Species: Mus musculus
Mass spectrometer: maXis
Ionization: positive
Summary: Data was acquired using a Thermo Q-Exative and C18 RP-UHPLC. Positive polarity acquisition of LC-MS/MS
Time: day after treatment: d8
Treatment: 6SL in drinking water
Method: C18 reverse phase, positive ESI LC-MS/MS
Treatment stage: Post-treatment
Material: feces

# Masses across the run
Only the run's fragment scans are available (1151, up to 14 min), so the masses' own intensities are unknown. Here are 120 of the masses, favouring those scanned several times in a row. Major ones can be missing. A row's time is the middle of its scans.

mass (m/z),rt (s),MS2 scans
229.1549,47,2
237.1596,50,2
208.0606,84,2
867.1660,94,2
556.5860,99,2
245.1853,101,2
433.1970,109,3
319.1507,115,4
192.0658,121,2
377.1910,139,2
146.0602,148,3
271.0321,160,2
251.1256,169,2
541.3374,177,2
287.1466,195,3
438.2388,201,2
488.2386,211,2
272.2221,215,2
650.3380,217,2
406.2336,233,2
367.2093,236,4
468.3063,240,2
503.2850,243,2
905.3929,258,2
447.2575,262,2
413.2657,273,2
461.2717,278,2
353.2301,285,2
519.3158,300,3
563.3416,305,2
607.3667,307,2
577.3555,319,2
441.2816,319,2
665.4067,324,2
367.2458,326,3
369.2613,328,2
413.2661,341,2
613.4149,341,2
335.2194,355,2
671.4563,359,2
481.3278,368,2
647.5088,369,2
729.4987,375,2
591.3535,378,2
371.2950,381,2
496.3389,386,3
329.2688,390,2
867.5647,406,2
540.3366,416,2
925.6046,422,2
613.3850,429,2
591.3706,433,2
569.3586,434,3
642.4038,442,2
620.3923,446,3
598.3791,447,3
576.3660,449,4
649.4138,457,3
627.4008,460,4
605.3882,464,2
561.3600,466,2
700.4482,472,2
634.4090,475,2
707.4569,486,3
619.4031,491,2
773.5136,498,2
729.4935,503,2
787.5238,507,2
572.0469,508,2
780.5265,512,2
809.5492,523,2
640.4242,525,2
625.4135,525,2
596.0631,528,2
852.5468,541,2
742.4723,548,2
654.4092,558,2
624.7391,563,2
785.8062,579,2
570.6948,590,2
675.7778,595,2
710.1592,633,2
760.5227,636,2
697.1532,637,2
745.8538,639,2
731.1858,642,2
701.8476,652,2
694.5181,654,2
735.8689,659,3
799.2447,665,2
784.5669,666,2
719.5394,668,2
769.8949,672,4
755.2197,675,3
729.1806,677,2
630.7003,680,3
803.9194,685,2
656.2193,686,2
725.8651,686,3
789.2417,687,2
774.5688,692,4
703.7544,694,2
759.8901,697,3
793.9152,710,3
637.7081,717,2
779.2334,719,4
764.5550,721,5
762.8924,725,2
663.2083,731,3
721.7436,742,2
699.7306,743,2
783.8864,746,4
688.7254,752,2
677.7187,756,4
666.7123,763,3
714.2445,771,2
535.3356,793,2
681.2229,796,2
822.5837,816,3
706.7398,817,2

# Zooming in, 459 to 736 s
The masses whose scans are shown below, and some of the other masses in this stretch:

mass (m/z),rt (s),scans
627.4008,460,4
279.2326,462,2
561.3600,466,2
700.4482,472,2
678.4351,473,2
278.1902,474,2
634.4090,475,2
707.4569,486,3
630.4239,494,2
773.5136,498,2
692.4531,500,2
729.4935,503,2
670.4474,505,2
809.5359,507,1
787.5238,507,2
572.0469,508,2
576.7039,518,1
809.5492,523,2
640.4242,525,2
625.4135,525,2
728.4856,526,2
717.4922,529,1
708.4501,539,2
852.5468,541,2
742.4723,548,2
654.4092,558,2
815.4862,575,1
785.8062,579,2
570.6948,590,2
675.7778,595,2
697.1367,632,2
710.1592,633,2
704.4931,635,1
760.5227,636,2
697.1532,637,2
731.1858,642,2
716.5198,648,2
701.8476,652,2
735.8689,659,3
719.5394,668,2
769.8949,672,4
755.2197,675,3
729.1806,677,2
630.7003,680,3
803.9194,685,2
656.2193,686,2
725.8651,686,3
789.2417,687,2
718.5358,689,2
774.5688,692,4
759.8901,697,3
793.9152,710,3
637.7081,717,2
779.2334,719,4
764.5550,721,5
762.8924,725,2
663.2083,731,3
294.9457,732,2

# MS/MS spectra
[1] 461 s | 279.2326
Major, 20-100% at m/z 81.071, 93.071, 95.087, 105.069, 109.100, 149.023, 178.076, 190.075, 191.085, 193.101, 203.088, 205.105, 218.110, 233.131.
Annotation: Tentative composition C18H31O2+. Much of the strong signal is not assigned to this ion.

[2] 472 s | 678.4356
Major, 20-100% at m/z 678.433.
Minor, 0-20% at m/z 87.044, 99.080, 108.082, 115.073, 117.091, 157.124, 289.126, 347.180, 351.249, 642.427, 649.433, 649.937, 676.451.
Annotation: Small ions: 117.091 C6H13O2+, 87.044 C4H7O2+. No formula scored well. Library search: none.

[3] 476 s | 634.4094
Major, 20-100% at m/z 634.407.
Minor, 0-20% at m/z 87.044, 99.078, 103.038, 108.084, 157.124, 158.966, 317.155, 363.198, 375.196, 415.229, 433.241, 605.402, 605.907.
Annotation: Small ions: 103.038 C4H7O3+, 87.044 C4H7O2+. No formula scored well. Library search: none.

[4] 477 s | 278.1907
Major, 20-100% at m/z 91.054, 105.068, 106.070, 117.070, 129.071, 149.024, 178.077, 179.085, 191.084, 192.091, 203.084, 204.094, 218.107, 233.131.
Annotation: The ion is C20H24N+. Much of the strong signal is not assigned to this ion.

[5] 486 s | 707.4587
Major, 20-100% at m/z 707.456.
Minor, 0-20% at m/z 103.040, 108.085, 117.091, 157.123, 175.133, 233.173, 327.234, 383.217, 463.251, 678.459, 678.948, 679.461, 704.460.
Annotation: Small ions: 157.123 C9H17O2+, 103.040 C4H7O3+. No formula scored well. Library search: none.

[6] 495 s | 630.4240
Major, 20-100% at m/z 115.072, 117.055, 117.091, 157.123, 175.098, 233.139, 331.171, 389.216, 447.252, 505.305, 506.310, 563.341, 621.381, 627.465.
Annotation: Small ions: 117.091 C6H13O2+, 117.055 C5H9O3+. No formula scored well. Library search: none.

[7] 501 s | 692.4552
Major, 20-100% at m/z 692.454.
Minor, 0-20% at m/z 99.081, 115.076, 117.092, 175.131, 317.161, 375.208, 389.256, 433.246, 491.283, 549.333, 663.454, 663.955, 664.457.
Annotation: Small ions: 115.076 C6H11O2+, 99.081 C6H11O+. No formula scored well. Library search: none.

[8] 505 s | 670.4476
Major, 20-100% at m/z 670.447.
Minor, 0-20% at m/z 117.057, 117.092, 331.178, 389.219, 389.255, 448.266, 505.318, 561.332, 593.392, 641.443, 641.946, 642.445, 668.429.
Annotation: Small ions: 117.092 C6H13O2+. No formula scored well. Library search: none.

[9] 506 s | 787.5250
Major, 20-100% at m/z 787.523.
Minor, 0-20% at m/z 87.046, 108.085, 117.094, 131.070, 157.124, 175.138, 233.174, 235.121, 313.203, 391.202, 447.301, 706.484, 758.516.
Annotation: No formula scored well. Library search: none.

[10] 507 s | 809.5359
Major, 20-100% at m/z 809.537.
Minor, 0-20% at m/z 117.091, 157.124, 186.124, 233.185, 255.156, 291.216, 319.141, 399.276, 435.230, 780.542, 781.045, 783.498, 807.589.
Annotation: Small ions: 117.091 C6H13O2+. No formula scored well. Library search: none.

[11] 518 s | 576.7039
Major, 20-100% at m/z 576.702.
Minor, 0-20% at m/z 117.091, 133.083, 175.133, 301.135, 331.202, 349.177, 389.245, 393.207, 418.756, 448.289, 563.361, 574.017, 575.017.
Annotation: Small ions: 117.091 C6H13O2+. No formula scored well. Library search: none.

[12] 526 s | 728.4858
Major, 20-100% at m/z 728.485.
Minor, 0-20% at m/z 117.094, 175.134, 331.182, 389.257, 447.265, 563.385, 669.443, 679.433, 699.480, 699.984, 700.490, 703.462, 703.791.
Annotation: Precursor loses CO to 700.490. No formula scored well. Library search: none.

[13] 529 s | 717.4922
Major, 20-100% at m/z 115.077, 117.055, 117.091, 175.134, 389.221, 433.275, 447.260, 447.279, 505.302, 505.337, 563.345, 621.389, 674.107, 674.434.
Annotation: Small ions: 117.091 C6H13O2+, 117.055 C5H9O3+. No formula scored well. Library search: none.

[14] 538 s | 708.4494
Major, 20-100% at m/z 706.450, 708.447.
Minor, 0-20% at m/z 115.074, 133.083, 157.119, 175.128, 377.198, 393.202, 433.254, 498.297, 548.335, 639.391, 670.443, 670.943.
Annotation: No formula scored well. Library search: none.

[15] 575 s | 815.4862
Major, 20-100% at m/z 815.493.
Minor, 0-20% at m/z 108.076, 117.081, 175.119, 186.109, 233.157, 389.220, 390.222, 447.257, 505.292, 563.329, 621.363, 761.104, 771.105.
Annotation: No formula scored well. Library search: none.

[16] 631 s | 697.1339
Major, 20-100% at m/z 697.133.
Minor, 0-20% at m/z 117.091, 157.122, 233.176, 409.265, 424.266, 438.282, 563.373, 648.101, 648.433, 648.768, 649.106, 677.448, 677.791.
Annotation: Small ions: 117.091 C6H13O2+. No formula scored well. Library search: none.

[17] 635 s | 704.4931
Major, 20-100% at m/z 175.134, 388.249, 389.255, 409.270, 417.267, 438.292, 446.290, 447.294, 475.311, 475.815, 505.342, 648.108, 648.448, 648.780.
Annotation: No formula scored well. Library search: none.

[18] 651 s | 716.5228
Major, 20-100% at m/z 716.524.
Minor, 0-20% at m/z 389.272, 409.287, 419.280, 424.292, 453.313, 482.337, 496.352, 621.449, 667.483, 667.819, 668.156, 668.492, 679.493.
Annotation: Tentative composition C39H75NO8P+.

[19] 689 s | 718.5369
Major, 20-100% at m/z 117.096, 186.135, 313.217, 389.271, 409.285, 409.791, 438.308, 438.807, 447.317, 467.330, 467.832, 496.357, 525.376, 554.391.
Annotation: Tentative composition C39H77NO8P+. This scan alone may not settle the call.

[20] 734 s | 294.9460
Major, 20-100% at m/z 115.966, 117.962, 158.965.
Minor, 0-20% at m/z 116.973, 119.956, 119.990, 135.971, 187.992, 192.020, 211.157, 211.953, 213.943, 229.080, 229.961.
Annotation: Reads as inorganic or metal-containing ion. (p = 0.65)

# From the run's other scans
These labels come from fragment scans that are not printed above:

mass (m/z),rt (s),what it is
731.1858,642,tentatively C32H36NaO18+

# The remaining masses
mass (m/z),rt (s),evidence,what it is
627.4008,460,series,"likely an ethoxylated polymer, one of a series 44.026 Da apart in neutral mass"
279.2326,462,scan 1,tentatively C18H31O2+ (the spectrum may be mixed)
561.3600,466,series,"likely an ethoxylated polymer, one of a series 44.026 Da apart in neutral mass"
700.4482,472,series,"likely an ethoxylated polymer, one of a series 44.026 Da apart in neutral mass"
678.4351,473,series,"likely an ethoxylated polymer, one of a series 44.026 Da apart in neutral mass"
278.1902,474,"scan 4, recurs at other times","probably C20H24N+ (the spectrum may be mixed) (perhaps background, or a peak's tail)"
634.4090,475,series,"likely an ethoxylated polymer, one of a series 44.026 Da apart in neutral mass"
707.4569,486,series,"likely an ethoxylated polymer, one of a series 44.026 Da apart in neutral mass"
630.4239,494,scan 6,unknown
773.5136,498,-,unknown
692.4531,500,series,"likely an ethoxylated polymer, one of a series 44.026 Da apart in neutral mass"
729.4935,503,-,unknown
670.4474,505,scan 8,unknown
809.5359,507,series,"likely an ethoxylated polymer, one of a series 44.026 Da apart in neutral mass"
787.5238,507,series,"likely an ethoxylated polymer, one of a series 44.026 Da apart in neutral mass"
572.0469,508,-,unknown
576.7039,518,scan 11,unknown
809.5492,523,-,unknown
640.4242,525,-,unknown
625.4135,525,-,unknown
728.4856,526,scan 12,unknown
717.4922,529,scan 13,unknown
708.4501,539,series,"likely an ethoxylated polymer, one of a series 44.026 Da apart in neutral mass"
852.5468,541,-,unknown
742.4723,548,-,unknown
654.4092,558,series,"likely an ethoxylated polymer, one of a series 44.026 Da apart in neutral mass"
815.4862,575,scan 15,unknown
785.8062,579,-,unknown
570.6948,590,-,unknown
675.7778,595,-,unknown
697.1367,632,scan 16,unknown
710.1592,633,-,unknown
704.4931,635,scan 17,unknown
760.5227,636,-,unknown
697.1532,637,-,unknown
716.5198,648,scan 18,tentatively C39H75NO8P+
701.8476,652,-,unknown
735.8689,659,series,"likely an ethoxylated polymer, one of a series 44.026 Da apart in neutral mass"
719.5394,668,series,"likely an ethoxylated polymer, one of a series 44.026 Da apart in neutral mass"
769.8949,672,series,"likely an ethoxylated polymer, one of a series 44.026 Da apart in neutral mass"
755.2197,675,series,"likely an ethoxylated polymer, one of a series 44.026 Da apart in neutral mass"
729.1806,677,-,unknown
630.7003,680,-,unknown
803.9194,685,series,"likely an ethoxylated polymer, one of a series 44.026 Da apart in neutral mass"
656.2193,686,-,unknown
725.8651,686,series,"likely an ethoxylated polymer, one of a series 44.026 Da apart in neutral mass"
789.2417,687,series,"likely an ethoxylated polymer, one of a series 44.026 Da apart in neutral mass"
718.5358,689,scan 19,tentatively C39H77NO8P+
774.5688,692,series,"likely an ethoxylated polymer, one of a series 44.026 Da apart in neutral mass"
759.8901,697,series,"likely an ethoxylated polymer, one of a series 44.026 Da apart in neutral mass"
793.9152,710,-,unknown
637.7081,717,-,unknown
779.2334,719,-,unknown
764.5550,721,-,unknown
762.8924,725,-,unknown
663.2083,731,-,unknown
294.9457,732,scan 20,probably an inorganic or metal-containing ion